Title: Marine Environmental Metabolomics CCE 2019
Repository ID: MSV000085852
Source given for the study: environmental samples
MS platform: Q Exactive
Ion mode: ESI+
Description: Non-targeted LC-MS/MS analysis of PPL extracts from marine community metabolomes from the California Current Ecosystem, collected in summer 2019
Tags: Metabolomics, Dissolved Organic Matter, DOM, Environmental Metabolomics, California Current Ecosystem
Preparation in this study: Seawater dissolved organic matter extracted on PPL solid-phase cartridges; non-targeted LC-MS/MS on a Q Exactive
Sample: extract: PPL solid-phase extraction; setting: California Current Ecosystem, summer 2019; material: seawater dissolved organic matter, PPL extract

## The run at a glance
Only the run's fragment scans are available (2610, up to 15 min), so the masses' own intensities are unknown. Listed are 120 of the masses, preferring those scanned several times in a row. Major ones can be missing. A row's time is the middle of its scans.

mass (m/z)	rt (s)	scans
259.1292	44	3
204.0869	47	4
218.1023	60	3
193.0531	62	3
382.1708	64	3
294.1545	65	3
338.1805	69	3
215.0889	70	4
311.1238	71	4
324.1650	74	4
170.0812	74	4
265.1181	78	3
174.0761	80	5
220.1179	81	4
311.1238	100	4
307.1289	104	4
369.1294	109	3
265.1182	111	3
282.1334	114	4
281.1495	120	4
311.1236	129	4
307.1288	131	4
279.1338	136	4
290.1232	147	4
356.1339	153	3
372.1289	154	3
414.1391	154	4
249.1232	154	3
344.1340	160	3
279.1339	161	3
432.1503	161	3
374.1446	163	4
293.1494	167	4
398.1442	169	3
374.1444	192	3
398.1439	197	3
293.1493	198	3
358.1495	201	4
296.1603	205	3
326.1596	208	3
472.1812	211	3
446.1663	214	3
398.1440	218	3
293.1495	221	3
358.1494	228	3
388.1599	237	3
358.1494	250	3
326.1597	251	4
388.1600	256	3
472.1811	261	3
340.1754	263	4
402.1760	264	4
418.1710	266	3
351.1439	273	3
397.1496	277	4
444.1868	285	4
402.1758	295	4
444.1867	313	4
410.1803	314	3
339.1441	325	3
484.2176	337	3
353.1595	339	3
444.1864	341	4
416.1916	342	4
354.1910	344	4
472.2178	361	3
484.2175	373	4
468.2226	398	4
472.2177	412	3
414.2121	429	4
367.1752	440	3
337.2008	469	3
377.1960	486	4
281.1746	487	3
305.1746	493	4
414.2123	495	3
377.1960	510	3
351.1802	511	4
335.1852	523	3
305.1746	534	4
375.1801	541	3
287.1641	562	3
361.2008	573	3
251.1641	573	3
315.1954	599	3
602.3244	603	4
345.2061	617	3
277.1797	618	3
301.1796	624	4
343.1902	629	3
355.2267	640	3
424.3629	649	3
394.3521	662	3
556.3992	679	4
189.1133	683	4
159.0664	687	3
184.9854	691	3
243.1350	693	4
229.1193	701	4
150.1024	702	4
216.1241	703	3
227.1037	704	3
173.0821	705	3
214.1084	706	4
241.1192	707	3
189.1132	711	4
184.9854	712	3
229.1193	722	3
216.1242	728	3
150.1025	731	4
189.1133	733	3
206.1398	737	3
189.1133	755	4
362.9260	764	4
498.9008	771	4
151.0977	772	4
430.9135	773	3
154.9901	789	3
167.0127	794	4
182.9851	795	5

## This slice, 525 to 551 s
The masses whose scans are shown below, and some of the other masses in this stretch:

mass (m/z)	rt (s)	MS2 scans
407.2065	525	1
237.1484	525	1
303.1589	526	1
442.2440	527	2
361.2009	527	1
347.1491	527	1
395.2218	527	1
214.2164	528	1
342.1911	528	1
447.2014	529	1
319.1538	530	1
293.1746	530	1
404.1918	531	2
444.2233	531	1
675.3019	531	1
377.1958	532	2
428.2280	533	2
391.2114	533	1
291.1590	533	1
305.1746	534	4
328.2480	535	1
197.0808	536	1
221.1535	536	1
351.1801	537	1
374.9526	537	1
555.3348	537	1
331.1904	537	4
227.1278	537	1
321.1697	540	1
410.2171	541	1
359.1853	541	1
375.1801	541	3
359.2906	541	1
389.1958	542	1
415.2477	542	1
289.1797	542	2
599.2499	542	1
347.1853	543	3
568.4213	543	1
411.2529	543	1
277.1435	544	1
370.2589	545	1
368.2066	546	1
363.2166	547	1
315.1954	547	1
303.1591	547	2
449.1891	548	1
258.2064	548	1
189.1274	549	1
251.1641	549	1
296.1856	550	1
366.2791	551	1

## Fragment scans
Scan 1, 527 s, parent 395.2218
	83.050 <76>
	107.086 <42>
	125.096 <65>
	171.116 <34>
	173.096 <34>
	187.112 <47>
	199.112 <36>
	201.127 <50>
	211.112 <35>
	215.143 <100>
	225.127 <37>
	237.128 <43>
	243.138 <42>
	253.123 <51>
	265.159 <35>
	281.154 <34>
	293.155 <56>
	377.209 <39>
Tentative composition C25H31O4+.
Assigned peaks:
- m/z 83.050 C5H7O+
- m/z 107.086 C8H11+
- m/z 125.096 C8H13O+
- m/z 171.116 C13H15+
- m/z 187.112 C13H15O+
- m/z 199.112 C14H15O+
- m/z 201.127 C14H17O+
- m/z 211.112 C15H15O+
- m/z 215.143 C15H19O+
- m/z 225.127 C16H17O+
- m/z 237.128 C17H17O+
- m/z 243.138 C16H19O2+
- m/z 253.123 C17H17O2+
- m/z 265.159 C19H21O+
- m/z 281.154 C19H21O2+
- m/z 293.155 C20H21O2+

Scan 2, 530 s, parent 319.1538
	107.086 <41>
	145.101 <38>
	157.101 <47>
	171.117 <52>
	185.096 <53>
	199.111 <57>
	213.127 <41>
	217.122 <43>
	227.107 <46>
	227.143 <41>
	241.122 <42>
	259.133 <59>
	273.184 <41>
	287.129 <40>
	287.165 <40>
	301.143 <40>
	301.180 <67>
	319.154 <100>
Composition C18H23O5+; not identified further.
Assigned peaks:
- m/z 107.086 C8H11+
- m/z 171.117 C13H15+
- m/z 185.096 C13H13O+
- m/z 199.111 C14H15O+
- m/z 213.127 C15H17O+
- m/z 217.122 C14H17O2+
- m/z 227.107 C15H15O2+ loss of C3H8O3
- m/z 227.143 C16H19O+ loss of C2H4O4
- m/z 241.122 C16H17O2+ loss of C2H6O3
- m/z 259.133 C16H19O3+ loss of C2H4O2
- m/z 287.129 C17H19O4+ loss of CH4O
- m/z 301.143 C18H21O4+ loss of H2O
- m/z 319.154 precursor

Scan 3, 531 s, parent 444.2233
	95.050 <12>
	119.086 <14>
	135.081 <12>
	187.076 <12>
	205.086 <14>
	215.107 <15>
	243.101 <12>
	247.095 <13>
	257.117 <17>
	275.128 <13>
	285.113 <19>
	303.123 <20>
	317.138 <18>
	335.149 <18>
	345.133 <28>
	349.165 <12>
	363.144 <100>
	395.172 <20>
Probably not a sample metabolite as such: calcium adduct ion, CaC18H39NO7Na+.

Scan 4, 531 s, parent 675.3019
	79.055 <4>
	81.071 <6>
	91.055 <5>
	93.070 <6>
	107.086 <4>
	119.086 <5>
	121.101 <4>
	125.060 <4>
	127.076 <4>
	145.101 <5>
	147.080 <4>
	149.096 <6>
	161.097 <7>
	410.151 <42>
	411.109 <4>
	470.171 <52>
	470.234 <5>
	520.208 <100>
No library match. Formula candidates: C36H43N4O9+ 0.08. Fragments with one fitting formula: 149.096 C10H13O+, 119.086 C9H11+, 93.070 C7H9+, 81.071 C6H9+.

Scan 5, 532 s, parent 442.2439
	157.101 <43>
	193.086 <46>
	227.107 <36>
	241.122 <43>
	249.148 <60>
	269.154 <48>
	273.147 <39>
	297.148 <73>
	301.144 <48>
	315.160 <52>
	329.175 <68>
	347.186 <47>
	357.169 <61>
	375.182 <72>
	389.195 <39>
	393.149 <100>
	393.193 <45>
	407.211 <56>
Ion C22H36NO8+, likely [M+NH4]+ of C22H32O8; structure open.
Assigned peaks:
- m/z 193.086 C11H13O3+
- m/z 227.107 C15H15O2+
- m/z 241.122 C16H17O2+
- m/z 249.148 C15H21O3+
- m/z 315.160 C19H23O4+
- m/z 329.175 C20H25O4+
- m/z 347.186 C20H27O5+
- m/z 357.169 C21H25O5+
- m/z 375.182 C21H27O6+
- m/z 393.193 C21H29O7+
Candidates for C22H32O8 [M+NH4]+, with the chance of each:
- Nigakilactone h, COC1=CC(C)C2CC3OC(=O)CC4(O)C(C)(O)C(OC)C(O)C(C2(C)C1=O)C34C: 0.18
- none of these: 0.82

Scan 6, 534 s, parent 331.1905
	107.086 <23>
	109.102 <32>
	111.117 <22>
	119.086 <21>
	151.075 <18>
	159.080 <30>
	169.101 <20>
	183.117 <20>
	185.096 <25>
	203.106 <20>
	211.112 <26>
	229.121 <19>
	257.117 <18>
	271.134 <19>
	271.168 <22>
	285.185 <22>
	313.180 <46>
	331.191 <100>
Composition C20H27O4+; not identified further.
Assigned peaks:
- m/z 107.086 C8H11+
- m/z 109.102 C8H13+
- m/z 111.117 C8H15+
- m/z 119.086 C9H11+
- m/z 151.075 C9H11O2+
- m/z 159.080 C11H11O+
- m/z 169.101 C13H13+
- m/z 183.117 C14H15+
- m/z 185.096 C13H13O+
- m/z 203.106 C13H15O2+
- m/z 211.112 C15H15O+
- m/z 257.117 C16H17O3+ loss of C4H10O
- m/z 271.134 C17H19O3+ loss of C3H8O
- m/z 285.185 C19H25O2+ loss of CH2O2
- m/z 313.180 C20H25O3+ loss of H2O
- m/z 331.191 precursor

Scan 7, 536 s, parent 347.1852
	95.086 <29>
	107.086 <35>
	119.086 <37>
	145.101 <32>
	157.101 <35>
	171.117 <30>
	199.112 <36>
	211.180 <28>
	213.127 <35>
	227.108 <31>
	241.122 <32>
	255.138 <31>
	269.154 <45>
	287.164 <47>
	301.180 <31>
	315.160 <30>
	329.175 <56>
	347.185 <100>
Composition C20H27O5+; not identified further.
Assigned peaks:
- m/z 95.086 C7H11+
- m/z 107.086 C8H11+
- m/z 119.086 C9H11+
- m/z 171.117 C13H15+
- m/z 199.112 C14H15O+
- m/z 213.127 C15H17O+
- m/z 227.108 C15H15O2+
- m/z 241.122 C16H17O2+
- m/z 255.138 C17H19O2+ loss of C3H8O3
- m/z 269.154 C18H21O2+ loss of C2H6O3
- m/z 287.164 C18H23O3+ loss of C2H4O2
- m/z 301.180 C19H25O3+ loss of CH2O2
- m/z 315.160 C19H23O4+ loss of CH4O
- m/z 329.175 C20H25O4+ loss of H2O
- m/z 347.185 precursor

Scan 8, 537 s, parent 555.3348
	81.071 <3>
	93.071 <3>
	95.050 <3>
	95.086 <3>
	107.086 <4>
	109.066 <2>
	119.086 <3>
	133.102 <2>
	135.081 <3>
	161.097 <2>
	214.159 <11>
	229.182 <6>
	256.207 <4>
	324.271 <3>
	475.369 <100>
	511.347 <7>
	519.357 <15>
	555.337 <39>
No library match. Formula candidates: C33H48ClN2O3+ 0.08. Precursor loses HPO3 to 475.369.

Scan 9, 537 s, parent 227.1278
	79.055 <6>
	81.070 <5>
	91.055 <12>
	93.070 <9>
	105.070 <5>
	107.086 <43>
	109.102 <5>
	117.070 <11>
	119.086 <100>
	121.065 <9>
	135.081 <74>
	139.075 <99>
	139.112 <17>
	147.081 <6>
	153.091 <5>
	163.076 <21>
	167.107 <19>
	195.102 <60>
Ion C12H19O4+, likely [M+H]+ of C12H18O4; structure open.
Assigned peaks:
- m/z 79.055 C6H7+
- m/z 81.070 C6H9+
- m/z 91.055 C7H7+
- m/z 93.070 C7H9+
- m/z 105.070 C8H9+
- m/z 107.086 C8H11+
- m/z 109.102 C8H13+
- m/z 117.070 C9H9+
- m/z 119.086 C9H11+
- m/z 121.065 C8H9O+
- m/z 135.081 C9H11O+ loss of C3H8O3
- m/z 139.075 C8H11O2+ loss of C4H8O2
- m/z 139.112 C9H15O+ loss of C3H4O3
- m/z 147.081 C10H11O+
- m/z 153.091 C9H13O2+ loss of C3H6O2
- m/z 163.076 C10H11O2+
- m/z 167.107 C10H15O2+ loss of C2H4O2
- m/z 195.102 C11H15O3+ loss of CH4O

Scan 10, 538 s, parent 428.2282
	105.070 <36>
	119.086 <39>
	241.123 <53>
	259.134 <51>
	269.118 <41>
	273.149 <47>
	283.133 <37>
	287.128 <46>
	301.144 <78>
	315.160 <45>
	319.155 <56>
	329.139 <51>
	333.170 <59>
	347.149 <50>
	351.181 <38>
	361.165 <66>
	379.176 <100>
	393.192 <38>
Ion C21H34NO8+, likely [M+NH4]+ of C21H30O8; structure open.
Assigned peaks:
- m/z 105.070 C8H9+
- m/z 119.086 C9H11+
- m/z 283.133 C18H19O3+
- m/z 301.144 C18H21O4+
- m/z 315.160 C19H23O4+
- m/z 319.155 C18H23O5+
- m/z 329.139 C19H21O5+
- m/z 333.170 C19H25O5+
- m/z 347.149 C19H23O6+
- m/z 351.181 C19H27O6+ loss of C2H7NO2
- m/z 361.165 C20H25O6+
- m/z 379.176 C20H27O7+
- m/z 393.192 C21H29O7+ loss of H2O + NH3

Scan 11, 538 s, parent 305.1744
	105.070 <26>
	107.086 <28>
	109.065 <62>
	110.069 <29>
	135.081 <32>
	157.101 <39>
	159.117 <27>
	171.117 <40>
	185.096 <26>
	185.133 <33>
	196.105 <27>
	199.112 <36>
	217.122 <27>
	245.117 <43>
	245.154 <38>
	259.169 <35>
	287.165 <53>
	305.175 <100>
Composition C18H25O4+; not identified further.
Assigned peaks:
- m/z 105.070 C8H9+
- m/z 107.086 C8H11+
- m/z 109.065 C7H9O+
- m/z 135.081 C9H11O+
- m/z 159.117 C12H15+
- m/z 171.117 C13H15+
- m/z 185.096 C13H13O+
- m/z 185.133 C14H17+
- m/z 199.112 C14H15O+
- m/z 217.122 C14H17O2+ loss of C4H8O2
- m/z 245.117 C15H17O3+ loss of C3H8O
- m/z 245.154 C16H21O2+ loss of C2H4O2
- m/z 287.165 C18H23O3+ loss of H2O
- m/z 305.175 precursor

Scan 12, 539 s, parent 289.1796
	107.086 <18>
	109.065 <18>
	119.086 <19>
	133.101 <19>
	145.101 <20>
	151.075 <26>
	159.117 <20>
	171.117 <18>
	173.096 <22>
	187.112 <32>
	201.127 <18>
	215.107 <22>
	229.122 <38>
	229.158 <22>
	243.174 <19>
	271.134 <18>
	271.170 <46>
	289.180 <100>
Composition C18H25O3+; not identified further.
Assigned peaks:
- m/z 107.086 C8H11+
- m/z 109.065 C7H9O+
- m/z 119.086 C9H11+
- m/z 151.075 C9H11O2+
- m/z 159.117 C12H15+
- m/z 171.117 C13H15+
- m/z 187.112 C13H15O+
- m/z 201.127 C14H17O+ loss of C4H8O2
- m/z 215.107 C14H15O2+ loss of C4H10O
- m/z 229.122 C15H17O2+ loss of C3H8O
- m/z 243.174 C17H23O+ loss of CH2O2
- m/z 271.170 C18H23O2+ loss of H2O
- m/z 289.180 precursor

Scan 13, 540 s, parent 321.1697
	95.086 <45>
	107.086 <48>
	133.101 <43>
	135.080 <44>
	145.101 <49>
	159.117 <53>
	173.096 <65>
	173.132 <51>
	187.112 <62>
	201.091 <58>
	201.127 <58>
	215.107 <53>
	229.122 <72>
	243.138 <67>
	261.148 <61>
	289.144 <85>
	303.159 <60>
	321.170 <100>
Ion C18H25O5+, likely [M+H]+ of C18H24O5; structure open.
Assigned peaks:
- m/z 95.086 C7H11+
- m/z 107.086 C8H11+
- m/z 135.080 C9H11O+
- m/z 159.117 C12H15+
- m/z 173.132 C13H17+
- m/z 187.112 C13H15O+
- m/z 201.091 C13H13O2+
- m/z 201.127 C14H17O+
- m/z 215.107 C14H15O2+
- m/z 229.122 C15H17O2+ loss of C3H8O3
- m/z 243.138 C16H19O2+ loss of C2H6O3
- m/z 289.144 C17H21O4+ loss of CH4O
- m/z 303.159 C18H23O4+ loss of H2O
- m/z 321.170 precursor

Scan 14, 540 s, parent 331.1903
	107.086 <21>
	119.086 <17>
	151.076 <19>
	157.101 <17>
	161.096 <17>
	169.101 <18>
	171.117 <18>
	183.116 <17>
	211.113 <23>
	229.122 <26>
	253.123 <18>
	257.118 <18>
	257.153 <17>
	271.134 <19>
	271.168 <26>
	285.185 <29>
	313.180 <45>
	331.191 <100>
Composition C20H27O4+; not identified further.
Assigned peaks:
- m/z 107.086 C8H11+
- m/z 119.086 C9H11+
- m/z 151.076 C9H11O2+
- m/z 161.096 C11H13O+
- m/z 169.101 C13H13+
- m/z 171.117 C13H15+
- m/z 183.116 C14H15+
- m/z 211.113 C15H15O+
- m/z 229.122 C15H17O2+
- m/z 253.123 C17H17O2+
- m/z 257.118 C16H17O3+ loss of C4H10O
- m/z 271.134 C17H19O3+ loss of C3H8O
- m/z 285.185 C19H25O2+ loss of CH2O2
- m/z 313.180 C20H25O3+ loss of H2O
- m/z 331.191 precursor

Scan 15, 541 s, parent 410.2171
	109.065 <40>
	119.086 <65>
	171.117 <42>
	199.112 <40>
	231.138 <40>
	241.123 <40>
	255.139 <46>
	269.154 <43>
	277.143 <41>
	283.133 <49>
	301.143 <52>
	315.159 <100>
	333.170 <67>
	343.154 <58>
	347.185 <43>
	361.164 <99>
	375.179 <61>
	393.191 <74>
Ion C21H32NO7+, likely [M+NH4]+ of C21H28O7; structure open.
Assigned peaks:
- m/z 109.065 C7H9O+
- m/z 119.086 C9H11+
- m/z 171.117 C13H15+
- m/z 199.112 C14H15O+
- m/z 231.138 C15H19O2+
- m/z 269.154 C18H21O2+
- m/z 283.133 C18H19O3+
- m/z 301.143 C18H21O4+
- m/z 315.159 C19H23O4+
- m/z 333.170 C19H25O5+ loss of C2H7NO2
- m/z 343.154 C20H23O5+
- m/z 347.185 C20H27O5+ loss of CH5NO2
- m/z 361.164 C20H25O6+
- m/z 393.191 C21H29O7+ loss of NH3

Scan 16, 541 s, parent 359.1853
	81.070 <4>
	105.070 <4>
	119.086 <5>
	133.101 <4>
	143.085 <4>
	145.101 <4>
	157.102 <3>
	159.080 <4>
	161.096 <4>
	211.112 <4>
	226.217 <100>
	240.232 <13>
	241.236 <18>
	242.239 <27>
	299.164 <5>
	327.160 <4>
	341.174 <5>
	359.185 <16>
Tentative composition C21H27O5+. Some main peaks are unassigned, so the spectrum may be mixed.

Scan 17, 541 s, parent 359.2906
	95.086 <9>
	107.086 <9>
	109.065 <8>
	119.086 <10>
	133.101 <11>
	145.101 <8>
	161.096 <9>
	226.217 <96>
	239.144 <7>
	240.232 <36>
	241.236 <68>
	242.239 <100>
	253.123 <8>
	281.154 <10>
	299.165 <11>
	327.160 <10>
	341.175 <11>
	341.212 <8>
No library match. No confident formula. Fragments with one fitting formula: 119.086 C9H11+, 109.065 C7H9O+, 107.086 C8H11+, 95.086 C7H11+.

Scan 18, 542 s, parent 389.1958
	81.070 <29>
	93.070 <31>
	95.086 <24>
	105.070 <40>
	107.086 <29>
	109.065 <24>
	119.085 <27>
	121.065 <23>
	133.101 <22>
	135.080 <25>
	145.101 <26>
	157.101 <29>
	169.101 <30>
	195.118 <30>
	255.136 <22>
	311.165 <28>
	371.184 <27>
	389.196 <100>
Tentatively Quassin, COC1=C(C)C2CC(=O)OC3CC4C(C)=CC(OC)C(=O)C4(C)C(C1=O)C32C (C22H28O6, [M+H]+).
Assigned peaks:
- m/z 81.070 C6H9+
- m/z 93.070 C7H9+
- m/z 95.086 C7H11+
- m/z 105.070 C8H9+
- m/z 107.086 C8H11+
- m/z 109.065 C7H9O+
- m/z 121.065 C8H9O+
- m/z 135.080 C9H11O+
- m/z 169.101 C13H13+
- m/z 195.118 C15H15+
- m/z 311.165 C20H23O3+ loss of C2H6O3
- m/z 389.196 precursor
Candidates for C22H28O6 [M+H]+, with the chance of each:
- Quassin, COC1=C(C)C2CC(=O)OC3CC4C(C)=CC(OC)C(=O)C4(C)C(C1=O)C32C: 0.61
- COC1=CC(C)C2CC3OC(=O)C=C4C(C)C5OCOC5C(C43C)C2(C)C1=O: 0.07
- COC(=O)C12CCCC3(C(OC)OC1)C1C=C4OC(=O)C=C4C(C)C1CCC23: 0.04
- none of these: 0.28

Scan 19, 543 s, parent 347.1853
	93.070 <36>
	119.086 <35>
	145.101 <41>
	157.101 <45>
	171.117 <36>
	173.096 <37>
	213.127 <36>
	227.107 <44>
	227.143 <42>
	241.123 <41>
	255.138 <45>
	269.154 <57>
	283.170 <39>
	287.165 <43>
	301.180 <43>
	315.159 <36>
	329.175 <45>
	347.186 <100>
Composition C20H27O5+; not identified further.
Assigned peaks:
- m/z 93.070 C7H9+
- m/z 119.086 C9H11+
- m/z 171.117 C13H15+
- m/z 227.107 C15H15O2+
- m/z 227.143 C16H19O+
- m/z 241.123 C16H17O2+
- m/z 255.138 C17H19O2+ loss of C3H8O3
- m/z 269.154 C18H21O2+ loss of C2H6O3
- m/z 283.170 C19H23O2+ loss of CH2O2 + H2O
- m/z 287.165 C18H23O3+ loss of C2H4O2
- m/z 301.180 C19H25O3+ loss of CH2O2
- m/z 315.159 C19H23O4+ loss of CH4O
- m/z 329.175 C20H25O4+ loss of H2O
- m/z 347.186 precursor

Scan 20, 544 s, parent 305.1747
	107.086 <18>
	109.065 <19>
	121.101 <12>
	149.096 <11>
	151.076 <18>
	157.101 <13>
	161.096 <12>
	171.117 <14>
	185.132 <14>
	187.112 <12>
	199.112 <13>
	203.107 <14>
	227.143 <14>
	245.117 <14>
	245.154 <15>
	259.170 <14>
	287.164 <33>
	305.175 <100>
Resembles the [M+H]+ spectrum of parthenolide (C=C1C(=O)OC2C1CCC(C)=CCCC1(C)OC21, m/z 249.1485); the precursor differs by +C3H4O. So [M+H]+ of C18H24O4. The formula is firmer than the structure.
Assigned peaks:
- m/z 107.086 C8H11+
- m/z 109.065 C7H9O+
- m/z 121.101 C9H13+
- m/z 149.096 C10H13O+
- m/z 151.076 C9H11O2+
- m/z 161.096 C11H13O+
- m/z 171.117 C13H15+
- m/z 185.132 C14H17+
- m/z 187.112 C13H15O+
- m/z 199.112 C14H15O+
- m/z 203.107 C13H15O2+
- m/z 227.143 C16H19O+ loss of C2H6O3
- m/z 245.117 C15H17O3+ loss of C3H8O
- m/z 245.154 C16H21O2+ loss of C2H4O2
- m/z 259.170 C17H23O2+ loss of CH2O2
- m/z 287.164 C18H23O3+ loss of H2O
- m/z 305.175 precursor

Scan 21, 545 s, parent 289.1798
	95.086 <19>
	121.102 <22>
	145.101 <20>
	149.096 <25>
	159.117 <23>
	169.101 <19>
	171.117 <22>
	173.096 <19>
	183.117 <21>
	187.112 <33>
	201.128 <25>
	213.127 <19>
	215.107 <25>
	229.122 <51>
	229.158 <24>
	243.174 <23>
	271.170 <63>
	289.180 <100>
Composition C18H25O3+; not identified further.
Assigned peaks:
- m/z 95.086 C7H11+
- m/z 121.102 C9H13+
- m/z 149.096 C10H13O+
- m/z 159.117 C12H15+
- m/z 169.101 C13H13+
- m/z 171.117 C13H15+
- m/z 183.117 C14H15+
- m/z 187.112 C13H15O+
- m/z 201.128 C14H17O+ loss of C4H8O2
- m/z 213.127 C15H17O+ loss of C3H8O2
- m/z 215.107 C14H15O2+ loss of C4H10O
- m/z 229.122 C15H17O2+ loss of C3H8O
- m/z 243.174 C17H23O+ loss of CH2O2
- m/z 271.170 C18H23O2+ loss of H2O
- m/z 289.180 precursor

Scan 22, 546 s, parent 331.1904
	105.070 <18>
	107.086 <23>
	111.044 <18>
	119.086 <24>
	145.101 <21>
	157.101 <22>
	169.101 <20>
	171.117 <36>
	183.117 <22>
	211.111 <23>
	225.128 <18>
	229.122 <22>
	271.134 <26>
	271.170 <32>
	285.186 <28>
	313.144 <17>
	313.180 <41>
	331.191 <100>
Composition C20H27O4+; not identified further.
Assigned peaks:
- m/z 105.070 C8H9+
- m/z 107.086 C8H11+
- m/z 111.044 C6H7O2+
- m/z 119.086 C9H11+
- m/z 169.101 C13H13+
- m/z 171.117 C13H15+
- m/z 183.117 C14H15+
- m/z 211.111 C15H15O+
- m/z 225.128 C16H17O+
- m/z 229.122 C15H17O2+
- m/z 271.134 C17H19O3+ loss of C3H8O
- m/z 271.170 C18H23O2+ loss of C2H4O2
- m/z 285.186 C19H25O2+ loss of CH2O2
- m/z 313.180 C20H25O3+ loss of H2O
- m/z 331.191 precursor

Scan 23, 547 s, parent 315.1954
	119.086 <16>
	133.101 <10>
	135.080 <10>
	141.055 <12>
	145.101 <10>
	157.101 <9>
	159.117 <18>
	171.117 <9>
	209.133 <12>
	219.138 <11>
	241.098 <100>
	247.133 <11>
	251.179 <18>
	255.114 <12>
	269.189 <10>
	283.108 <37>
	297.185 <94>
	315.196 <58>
Composition C20H27O3+; not identified further.
Assigned peaks:
- m/z 119.086 C9H11+
- m/z 135.080 C9H11O+
- m/z 141.055 C7H9O3+
- m/z 159.117 C12H15+
- m/z 171.117 C13H15+
- m/z 209.133 C16H17+
- m/z 219.138 C14H19O2+ loss of C6H8O
- m/z 247.133 C15H19O3+ loss of C5H8
- m/z 251.179 C19H23+ loss of CH2O2 + H2O
- m/z 297.185 C20H25O2+ loss of H2O
- m/z 315.196 precursor

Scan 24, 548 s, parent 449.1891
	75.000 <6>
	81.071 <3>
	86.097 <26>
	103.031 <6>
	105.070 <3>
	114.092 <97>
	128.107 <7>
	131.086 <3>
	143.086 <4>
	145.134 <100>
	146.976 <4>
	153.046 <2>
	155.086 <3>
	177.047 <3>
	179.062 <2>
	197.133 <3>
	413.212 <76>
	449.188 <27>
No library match. No confident formula. Fragments with one fitting formula: 145.134 C7H17N2O+, 128.107 C7H14NO+, 114.092 C6H12NO+, 86.097 C5H12N+.

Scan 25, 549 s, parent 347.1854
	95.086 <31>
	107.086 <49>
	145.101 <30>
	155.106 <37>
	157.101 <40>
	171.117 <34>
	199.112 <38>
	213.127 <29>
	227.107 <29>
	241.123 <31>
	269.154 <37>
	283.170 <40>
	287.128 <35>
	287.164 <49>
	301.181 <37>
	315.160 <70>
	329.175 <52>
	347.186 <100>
Composition C20H27O5+; not identified further.
Assigned peaks:
- m/z 95.086 C7H11+
- m/z 107.086 C8H11+
- m/z 155.106 C9H15O2+
- m/z 171.117 C13H15+
- m/z 199.112 C14H15O+
- m/z 213.127 C15H17O+
- m/z 227.107 C15H15O2+
- m/z 241.123 C16H17O2+
- m/z 269.154 C18H21O2+ loss of C2H6O3
- m/z 283.170 C19H23O2+ loss of CH2O2 + H2O
- m/z 287.128 C17H19O4+ loss of C3H8O
- m/z 287.164 C18H23O3+ loss of C2H4O2
- m/z 301.181 C19H25O3+ loss of CH2O2
- m/z 315.160 C19H23O4+ loss of CH4O
- m/z 329.175 C20H25O4+ loss of H2O
- m/z 347.186 precursor

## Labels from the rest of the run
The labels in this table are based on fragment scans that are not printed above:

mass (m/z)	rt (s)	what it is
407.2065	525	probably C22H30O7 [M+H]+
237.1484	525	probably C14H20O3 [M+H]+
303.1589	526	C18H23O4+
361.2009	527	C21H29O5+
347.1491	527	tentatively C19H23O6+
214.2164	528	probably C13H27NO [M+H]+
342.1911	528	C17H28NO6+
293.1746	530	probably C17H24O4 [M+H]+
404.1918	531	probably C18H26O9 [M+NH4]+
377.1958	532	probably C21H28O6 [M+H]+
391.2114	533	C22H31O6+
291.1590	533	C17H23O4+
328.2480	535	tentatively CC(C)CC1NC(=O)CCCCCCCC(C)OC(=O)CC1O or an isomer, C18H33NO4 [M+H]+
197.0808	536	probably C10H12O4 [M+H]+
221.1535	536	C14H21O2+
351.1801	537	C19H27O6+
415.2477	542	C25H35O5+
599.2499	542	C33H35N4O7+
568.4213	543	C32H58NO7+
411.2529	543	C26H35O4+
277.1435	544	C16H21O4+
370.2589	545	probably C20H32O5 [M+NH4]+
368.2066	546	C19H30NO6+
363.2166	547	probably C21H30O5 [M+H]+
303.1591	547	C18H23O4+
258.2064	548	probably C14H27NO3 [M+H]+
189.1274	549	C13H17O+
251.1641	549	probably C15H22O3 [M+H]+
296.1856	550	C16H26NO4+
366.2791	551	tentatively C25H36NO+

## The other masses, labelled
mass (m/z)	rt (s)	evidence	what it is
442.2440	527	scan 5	probably C22H32O8 [M+NH4]+
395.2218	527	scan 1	tentatively C25H31O4+
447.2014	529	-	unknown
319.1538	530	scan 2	C18H23O5+
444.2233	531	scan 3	probably a calcium adduct ion
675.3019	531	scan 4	unknown
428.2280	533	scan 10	probably C21H30O8 [M+NH4]+
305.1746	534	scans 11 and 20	probably C18H24O4 [M+H]+
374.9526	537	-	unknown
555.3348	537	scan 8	unknown
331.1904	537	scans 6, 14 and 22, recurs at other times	C20H27O4+ (perhaps background, or a peak's tail)
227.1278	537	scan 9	probably C12H18O4 [M+H]+
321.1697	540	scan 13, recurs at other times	probably C18H24O5 [M+H]+ (perhaps background, or a peak's tail)
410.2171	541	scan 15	probably C21H28O7 [M+NH4]+
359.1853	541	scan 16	tentatively C21H27O5+ (the spectrum may be mixed)
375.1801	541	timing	probably [M+H-H2O]+ of the molecule that gives 410.2171 (C21H28O7)
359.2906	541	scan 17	unknown
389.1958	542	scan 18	tentatively Quassin, C22H28O6 [M+H]+
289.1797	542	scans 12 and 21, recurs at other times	C18H25O3+ (perhaps background, or a peak's tail)
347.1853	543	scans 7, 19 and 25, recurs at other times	C20H27O5+ (perhaps background, or a peak's tail)
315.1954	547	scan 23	C20H27O3+
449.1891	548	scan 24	unknown

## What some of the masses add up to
- At 541 s, 2 masses probably come from one molecule, C21H28O7: 410.2171 [M+NH4]+ and 375.1801 [M+H-H2O]+.